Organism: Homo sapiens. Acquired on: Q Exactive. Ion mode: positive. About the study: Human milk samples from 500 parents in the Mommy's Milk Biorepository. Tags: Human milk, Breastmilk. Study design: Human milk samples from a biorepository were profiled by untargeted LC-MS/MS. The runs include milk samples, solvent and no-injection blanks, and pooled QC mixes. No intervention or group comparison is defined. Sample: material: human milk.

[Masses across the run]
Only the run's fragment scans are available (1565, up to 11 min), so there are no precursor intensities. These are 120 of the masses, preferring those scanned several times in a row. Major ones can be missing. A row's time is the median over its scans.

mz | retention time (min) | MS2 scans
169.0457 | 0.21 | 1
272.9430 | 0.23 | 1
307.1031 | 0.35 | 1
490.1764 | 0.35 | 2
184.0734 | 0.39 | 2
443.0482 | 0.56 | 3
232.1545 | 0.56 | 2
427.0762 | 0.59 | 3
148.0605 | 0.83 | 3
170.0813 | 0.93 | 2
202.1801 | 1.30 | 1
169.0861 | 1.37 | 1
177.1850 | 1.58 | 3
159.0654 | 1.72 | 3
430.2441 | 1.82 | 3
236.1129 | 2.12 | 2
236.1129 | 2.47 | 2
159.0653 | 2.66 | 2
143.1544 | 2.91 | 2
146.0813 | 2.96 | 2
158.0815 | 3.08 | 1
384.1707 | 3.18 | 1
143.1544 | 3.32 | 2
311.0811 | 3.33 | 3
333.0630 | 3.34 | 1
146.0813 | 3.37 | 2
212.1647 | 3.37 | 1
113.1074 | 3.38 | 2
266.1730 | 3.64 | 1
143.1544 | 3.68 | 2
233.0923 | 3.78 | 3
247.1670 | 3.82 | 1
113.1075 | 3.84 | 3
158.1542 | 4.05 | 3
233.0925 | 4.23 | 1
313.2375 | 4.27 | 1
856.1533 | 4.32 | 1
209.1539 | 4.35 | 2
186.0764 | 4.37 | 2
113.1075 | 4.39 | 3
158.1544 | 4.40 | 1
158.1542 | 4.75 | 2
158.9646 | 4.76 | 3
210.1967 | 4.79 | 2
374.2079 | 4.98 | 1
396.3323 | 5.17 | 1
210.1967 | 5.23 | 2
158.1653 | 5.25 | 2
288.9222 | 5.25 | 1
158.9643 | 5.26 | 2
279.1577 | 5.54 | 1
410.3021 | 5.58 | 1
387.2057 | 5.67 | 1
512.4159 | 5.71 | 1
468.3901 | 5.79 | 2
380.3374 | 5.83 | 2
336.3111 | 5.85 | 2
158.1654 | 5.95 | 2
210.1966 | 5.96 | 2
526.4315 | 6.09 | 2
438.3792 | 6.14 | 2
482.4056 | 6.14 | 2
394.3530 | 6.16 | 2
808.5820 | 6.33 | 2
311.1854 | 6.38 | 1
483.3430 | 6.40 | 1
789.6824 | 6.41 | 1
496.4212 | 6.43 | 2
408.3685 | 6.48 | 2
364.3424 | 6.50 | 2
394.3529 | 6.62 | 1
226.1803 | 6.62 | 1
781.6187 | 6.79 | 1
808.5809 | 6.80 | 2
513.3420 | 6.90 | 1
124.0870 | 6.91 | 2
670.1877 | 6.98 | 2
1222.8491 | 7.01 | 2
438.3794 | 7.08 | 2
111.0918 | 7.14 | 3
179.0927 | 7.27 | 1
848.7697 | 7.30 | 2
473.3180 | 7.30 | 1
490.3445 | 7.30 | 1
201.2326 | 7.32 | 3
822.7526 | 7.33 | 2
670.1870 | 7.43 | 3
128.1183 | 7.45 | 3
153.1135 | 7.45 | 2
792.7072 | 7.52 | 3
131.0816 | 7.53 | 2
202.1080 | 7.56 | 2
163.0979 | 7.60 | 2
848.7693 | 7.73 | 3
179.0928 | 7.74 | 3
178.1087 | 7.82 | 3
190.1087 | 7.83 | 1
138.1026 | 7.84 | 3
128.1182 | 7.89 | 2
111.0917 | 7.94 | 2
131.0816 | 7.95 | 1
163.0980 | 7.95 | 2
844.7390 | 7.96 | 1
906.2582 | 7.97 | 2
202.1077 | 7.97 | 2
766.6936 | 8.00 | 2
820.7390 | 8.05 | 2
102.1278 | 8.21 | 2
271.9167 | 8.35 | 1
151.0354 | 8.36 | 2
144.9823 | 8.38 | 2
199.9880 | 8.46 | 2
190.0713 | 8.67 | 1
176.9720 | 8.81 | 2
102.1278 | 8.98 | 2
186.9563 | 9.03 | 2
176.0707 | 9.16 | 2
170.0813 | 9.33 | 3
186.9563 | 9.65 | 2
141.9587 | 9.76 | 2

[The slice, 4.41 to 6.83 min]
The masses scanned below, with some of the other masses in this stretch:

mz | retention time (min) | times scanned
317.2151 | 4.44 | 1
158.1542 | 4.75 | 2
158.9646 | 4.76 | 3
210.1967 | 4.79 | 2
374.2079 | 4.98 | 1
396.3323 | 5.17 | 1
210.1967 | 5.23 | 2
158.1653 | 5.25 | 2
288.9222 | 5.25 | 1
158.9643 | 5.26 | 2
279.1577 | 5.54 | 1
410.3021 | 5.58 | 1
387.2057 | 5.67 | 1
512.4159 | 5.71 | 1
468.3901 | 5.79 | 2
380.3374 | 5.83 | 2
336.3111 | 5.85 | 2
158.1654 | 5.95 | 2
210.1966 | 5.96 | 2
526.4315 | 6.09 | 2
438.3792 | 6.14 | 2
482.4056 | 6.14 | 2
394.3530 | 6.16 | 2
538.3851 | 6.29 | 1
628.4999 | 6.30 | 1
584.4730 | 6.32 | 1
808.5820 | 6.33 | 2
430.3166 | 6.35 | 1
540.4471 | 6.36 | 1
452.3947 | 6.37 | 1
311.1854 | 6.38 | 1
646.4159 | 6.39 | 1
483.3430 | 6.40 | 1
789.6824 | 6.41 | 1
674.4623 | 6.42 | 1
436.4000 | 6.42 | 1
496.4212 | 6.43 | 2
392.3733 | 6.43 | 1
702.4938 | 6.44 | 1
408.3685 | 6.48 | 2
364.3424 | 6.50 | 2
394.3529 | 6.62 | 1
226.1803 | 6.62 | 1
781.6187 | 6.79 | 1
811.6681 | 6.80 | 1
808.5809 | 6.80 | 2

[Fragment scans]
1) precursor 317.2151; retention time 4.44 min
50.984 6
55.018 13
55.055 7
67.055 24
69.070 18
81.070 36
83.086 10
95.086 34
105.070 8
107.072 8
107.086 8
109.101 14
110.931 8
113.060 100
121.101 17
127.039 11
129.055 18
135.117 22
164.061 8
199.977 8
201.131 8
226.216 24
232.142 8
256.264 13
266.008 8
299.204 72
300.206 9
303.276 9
Mass differences fit H2O to 299.204. Formula candidates: C17H33O3S+ 0.76. If C17H33O3S+: assigned ions: 299.204 C17H31O2S+, 201.131 C11H21OS+, 135.117 C10H15+, 129.055 C6H9O3+, 127.039 C6H7O3+, 121.101 C9H13+, 113.060 C6H9O2+, 109.101 C8H13+, 107.086 C8H11+, 105.070 C8H9+, 95.086 C7H11+, 83.086 C6H11+, 81.070 C6H9+, 69.070 C5H9+, 67.055 C5H7+, 55.055 C4H7+, 55.018 C3H3O+.

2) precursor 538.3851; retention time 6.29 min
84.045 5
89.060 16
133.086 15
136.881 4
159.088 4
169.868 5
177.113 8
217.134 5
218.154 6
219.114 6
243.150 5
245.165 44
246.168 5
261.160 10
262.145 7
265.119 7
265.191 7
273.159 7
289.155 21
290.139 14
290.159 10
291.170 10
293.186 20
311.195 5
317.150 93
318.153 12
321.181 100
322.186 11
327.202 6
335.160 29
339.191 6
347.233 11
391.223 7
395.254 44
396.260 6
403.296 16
Small ions: 133.086 C6H13O3+, 89.060 C4H9O2+. Possible markers: 89.060 (polyethylene glycol unit). Formula candidates: C29H52N3O6+ 0.17.

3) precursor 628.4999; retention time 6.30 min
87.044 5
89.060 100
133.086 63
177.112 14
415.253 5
[M+NH4]+ of C32H66O10; a weak lead is CCCCCCCCCCCCCCOCCOCCOCCOCCOCCOCCOCCOCCOCCO or something close to it. Estimated probability 0.65. Class: Organooxygen compounds.
Peak formulas, by exact mass: 415.253 C18H39O10+ | 177.112 C8H17O4+ | 133.086 C6H13O3+ | 89.060 C4H9O2+ | 87.044 C4H7O2+

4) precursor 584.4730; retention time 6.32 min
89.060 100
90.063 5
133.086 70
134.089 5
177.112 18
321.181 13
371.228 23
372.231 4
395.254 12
[M+NH4]+ of C30H62O9; a weak lead is CCCCCCCCCCCCCCOCCOCCOCCOCCOCCOCCOCCOCCO or something close to it. Estimated probability 0.58. Class: Organooxygen compounds.
Peak formulas, by exact mass: 371.228 C16H35O9+ | 177.112 C8H17O4+ | 133.086 C6H13O3+ | 89.060 C4H9O2+

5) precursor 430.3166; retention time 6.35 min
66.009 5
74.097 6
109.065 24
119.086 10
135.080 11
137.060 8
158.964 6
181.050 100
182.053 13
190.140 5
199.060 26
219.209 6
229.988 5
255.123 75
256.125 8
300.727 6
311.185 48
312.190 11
Small ions: 137.060 C8H9O2+, 135.080 C9H11O+, 119.086 C9H11+, 109.065 C7H9O+, 74.097 C4H12N+.

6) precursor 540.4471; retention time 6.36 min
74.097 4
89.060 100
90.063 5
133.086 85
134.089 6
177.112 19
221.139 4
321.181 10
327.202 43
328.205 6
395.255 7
[M+NH4]+ of C28H58O8; a weak lead is CCCCCCCCCCCCCCOCCOCCOCCOCCOCCOCCOCCO or something close to it. Estimated probability 0.59. Class: Organooxygen compounds.
Peak formulas, by exact mass: 327.202 C14H31O8+

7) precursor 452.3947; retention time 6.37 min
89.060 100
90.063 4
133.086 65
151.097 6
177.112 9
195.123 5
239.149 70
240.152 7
Likely CCCCCCCCCCCCCCOCCOCCOCCOCCOCCO or a close isomer (C24H50O6, [M+NH4]+). Estimated probability 0.75. Class: Organooxygen compounds.
Peak formulas, by exact mass: 239.149 C10H23O6+ | 195.123 C8H19O5+ | 151.097 C6H15O4+

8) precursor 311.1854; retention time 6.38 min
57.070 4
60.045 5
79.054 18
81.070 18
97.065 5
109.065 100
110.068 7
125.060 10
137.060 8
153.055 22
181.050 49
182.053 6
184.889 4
Ion C17H27O5+, likely [M+H]+ of C17H26O5; structure open. Estimated probability 0.90.
Peak formulas, by exact mass: 181.050 C9H9O4+ | 153.055 C8H9O3+ | 137.060 C8H9O2+ | 125.060 C7H9O2+ | 109.065 C7H9O+ | 97.065 C6H9O+ | 81.070 C6H9+ | 79.054 C6H7+ | 57.070 C4H9+
Candidates for C17H26O5 [M+H]+, with the chance of each: CC(C)COC(=O)C1=C(C(=O)OCC(C)C)C2(C)CCC1O2, p=11% | dibutyl 3-oxatricyclo[3.2.1.02,4]octane-6,7-dicarboxylate, CCCCOC(=O)C1C2CC(C3OC23)C1C(=O)OCCCC, p=5% | not listed, p=84%

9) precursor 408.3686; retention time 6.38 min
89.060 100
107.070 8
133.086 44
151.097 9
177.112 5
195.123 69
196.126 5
[M+NH4]+ of C22H46O5; a weak lead is 2-[2-[2-(2-tetradecoxyethoxy)ethoxy]ethoxy]ethanol, CCCCCCCCCCCCCCOCCOCCOCCOCCO or something close to it. Estimated probability 0.65. Class: Organooxygen compounds.
Peak formulas, by exact mass: 195.123 C8H19O5+ | 151.097 C6H15O4+ | 107.070 C4H11O3+

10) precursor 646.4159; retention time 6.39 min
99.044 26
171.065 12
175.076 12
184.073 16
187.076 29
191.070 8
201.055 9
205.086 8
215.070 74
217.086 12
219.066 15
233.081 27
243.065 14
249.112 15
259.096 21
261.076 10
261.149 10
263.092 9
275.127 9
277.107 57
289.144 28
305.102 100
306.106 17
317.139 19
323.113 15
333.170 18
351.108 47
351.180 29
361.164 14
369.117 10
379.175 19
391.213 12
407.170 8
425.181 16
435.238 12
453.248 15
Small ions: 171.065 C8H11O4+, 99.044 C5H7O2+.

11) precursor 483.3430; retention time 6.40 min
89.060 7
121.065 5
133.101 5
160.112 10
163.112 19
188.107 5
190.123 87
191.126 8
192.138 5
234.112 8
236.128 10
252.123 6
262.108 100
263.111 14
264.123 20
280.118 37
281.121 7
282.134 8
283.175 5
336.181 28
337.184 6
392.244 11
Small ions: 163.112 C11H15O+, 160.112 C11H14N+, 133.101 C10H13+, 121.065 C8H9O+, 89.060 C4H9O2+. Formula candidates: C26H47N2O6+ 0.23.

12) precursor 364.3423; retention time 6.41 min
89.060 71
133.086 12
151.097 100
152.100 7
[M+NH4]+ of C20H42O4; a weak lead is 2-[2-(2-tetradecoxyethoxy)ethoxy]ethanol, CCCCCCCCCCCCCCOCCOCCOCCO or something close to it. Estimated probability 0.59. Class: Organooxygen compounds.
Peak formulas, by exact mass: 151.097 C6H15O4+

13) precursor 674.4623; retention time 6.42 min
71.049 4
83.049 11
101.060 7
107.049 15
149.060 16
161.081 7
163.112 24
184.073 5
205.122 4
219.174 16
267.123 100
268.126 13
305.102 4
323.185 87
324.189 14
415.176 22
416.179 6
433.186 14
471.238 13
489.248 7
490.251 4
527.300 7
[M+NH4]+ of C39H60O8, probably CC(C)(C)c1cc(CCC(=O)OCC(CO)(CO)COC(=O)CCc2cc(C(C)(C)C)c(O)c(C(C)(C)C)c2)cc(C(C)(C)C)c1O. Estimated probability 0.75. Class: Benzene and substituted derivatives.
Peak formulas, by exact mass: 489.248 C27H37O8+ | 433.186 C23H29O8+ | 323.185 C18H27O5+ | 305.102 C16H17O6+ | 267.123 C14H19O5+ | 219.174 C15H23O+ (piece *Cc1cc(C(C)(C)C)c(O)c(C(C)(C)C)c1) | 205.122 C13H17O2+ | 163.112 C11H15O+ | 161.081 C7H13O4+ | 149.060 C9H9O2+ | 107.049 C7H7O+ hydroxybenzyl | 101.060 C5H9O2+ | 83.049 C5H7O+ | 71.049 C4H7O+
Candidates for C39H60O8 [M+NH4]+, with the chance of each: CC(C)(C)c1cc(CCC(=O)OCC(CO)(CO)COC(=O)CCc2cc(C(C)(C)C)c(O)c(C(C)(C)C)c2)cc(C(C)(C)C)c1O, p=75% | not listed, p=25%

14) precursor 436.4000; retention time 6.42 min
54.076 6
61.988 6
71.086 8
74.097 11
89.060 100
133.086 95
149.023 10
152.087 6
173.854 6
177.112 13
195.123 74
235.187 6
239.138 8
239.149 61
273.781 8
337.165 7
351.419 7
[M+NH4]+ of C24H50O5; a weak lead is 2-[2-[2-(2-hexadecoxyethoxy)ethoxy]ethoxy]ethanol, CCCCCCCCCCCCCCCCOCCOCCOCCOCCO or something close to it. Estimated probability 0.69. Class: Organooxygen compounds.
Peak formulas, by exact mass: 195.123 C8H19O5+ | 71.086 C5H11+

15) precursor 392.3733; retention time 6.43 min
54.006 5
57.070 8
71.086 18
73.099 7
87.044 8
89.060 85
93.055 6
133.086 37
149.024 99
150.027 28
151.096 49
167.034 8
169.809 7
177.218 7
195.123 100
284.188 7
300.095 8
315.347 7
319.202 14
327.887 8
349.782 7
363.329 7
Tentative composition C22H50NO4+.

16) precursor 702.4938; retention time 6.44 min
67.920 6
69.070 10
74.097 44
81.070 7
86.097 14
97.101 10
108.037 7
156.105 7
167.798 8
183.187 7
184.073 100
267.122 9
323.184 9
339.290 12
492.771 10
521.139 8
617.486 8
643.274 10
Small ions: 97.101 C7H13+, 86.097 C5H12N+, 81.070 C6H9+, 74.097 C4H12N+, 69.070 C5H9+.

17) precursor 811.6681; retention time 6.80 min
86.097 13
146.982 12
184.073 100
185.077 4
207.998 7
Probably SM 42:3;O2, C47H91N2O6P, as [M+H]+. Estimated probability 0.75.
Peak formulas, by exact mass: 184.073 C5H15NO4P+ | 86.097 C5H12N+

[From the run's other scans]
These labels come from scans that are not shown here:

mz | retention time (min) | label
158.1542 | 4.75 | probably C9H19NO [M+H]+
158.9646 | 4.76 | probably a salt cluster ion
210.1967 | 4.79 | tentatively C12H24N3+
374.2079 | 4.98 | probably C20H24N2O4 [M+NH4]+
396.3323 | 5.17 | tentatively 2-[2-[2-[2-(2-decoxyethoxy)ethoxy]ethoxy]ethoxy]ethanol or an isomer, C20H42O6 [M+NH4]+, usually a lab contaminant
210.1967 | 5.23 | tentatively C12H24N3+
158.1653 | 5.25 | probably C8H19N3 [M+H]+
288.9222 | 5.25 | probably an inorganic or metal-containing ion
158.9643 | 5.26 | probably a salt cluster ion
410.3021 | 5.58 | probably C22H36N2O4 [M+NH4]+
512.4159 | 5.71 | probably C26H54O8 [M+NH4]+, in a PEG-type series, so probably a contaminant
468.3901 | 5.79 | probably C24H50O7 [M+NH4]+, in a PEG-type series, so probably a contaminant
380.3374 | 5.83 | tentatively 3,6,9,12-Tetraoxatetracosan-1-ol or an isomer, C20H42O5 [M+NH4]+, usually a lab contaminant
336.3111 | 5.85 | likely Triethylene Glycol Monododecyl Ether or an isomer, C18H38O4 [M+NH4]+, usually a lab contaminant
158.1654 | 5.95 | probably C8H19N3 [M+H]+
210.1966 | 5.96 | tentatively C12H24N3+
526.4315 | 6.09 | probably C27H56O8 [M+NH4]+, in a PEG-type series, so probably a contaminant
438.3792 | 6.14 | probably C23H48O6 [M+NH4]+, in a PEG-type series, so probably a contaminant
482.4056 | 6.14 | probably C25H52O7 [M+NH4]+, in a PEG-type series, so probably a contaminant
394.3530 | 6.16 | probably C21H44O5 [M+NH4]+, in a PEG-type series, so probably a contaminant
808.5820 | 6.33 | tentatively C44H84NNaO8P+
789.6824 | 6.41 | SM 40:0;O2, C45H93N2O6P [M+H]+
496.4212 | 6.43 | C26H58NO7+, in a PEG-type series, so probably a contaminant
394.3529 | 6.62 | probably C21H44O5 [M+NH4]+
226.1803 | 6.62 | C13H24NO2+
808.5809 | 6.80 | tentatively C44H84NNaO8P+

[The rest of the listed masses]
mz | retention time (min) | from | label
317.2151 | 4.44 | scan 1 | unassigned
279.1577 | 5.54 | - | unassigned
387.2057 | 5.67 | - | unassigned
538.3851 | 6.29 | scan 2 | unassigned
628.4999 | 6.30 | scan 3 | tentatively CCCCCCCCCCCCCCOCCOCCOCCOCCOCCOCCOCCOCCOCCO or an isomer, C32H66O10 [M+NH4]+, usually a lab contaminant
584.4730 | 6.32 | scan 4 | tentatively CCCCCCCCCCCCCCOCCOCCOCCOCCOCCOCCOCCOCCO or an isomer, C30H62O9 [M+NH4]+, usually a lab contaminant
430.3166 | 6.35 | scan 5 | unassigned
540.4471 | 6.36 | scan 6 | tentatively CCCCCCCCCCCCCCOCCOCCOCCOCCOCCOCCOCCO or an isomer, C28H58O8 [M+NH4]+, usually a lab contaminant
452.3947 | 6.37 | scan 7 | likely CCCCCCCCCCCCCCOCCOCCOCCOCCOCCO or an isomer, C24H50O6 [M+NH4]+, usually a lab contaminant
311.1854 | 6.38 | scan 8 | probably C17H26O5 [M+H]+
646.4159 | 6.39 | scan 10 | unassigned
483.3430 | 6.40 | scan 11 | unassigned
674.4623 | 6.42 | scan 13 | likely CC(C)(C)c1cc(CCC(=O)OCC(CO)(CO)COC(=O)CCc2cc(C(C)(C)C)c(O)c(C(C)(C)C)c2)cc(C(C)(C)C)c1O, C39H60O8 [M+NH4]+, usually a lab contaminant
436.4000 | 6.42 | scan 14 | tentatively 2-[2-[2-(2-hexadecoxyethoxy)ethoxy]ethoxy]ethanol or an isomer, C24H50O5 [M+NH4]+, usually a lab contaminant
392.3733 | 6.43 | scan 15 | tentatively C22H50NO4+
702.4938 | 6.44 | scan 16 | unassigned
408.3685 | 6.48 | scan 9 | tentatively 2-[2-[2-(2-tetradecoxyethoxy)ethoxy]ethoxy]ethanol or an isomer, C22H46O5 [M+NH4]+, usually a lab contaminant
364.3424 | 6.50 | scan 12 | tentatively 2-[2-(2-tetradecoxyethoxy)ethoxy]ethanol or an isomer, C20H42O4 [M+NH4]+, usually a lab contaminant
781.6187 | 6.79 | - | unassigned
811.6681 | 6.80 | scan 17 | likely SM 42:3;O2, C47H91N2O6P [M+H]+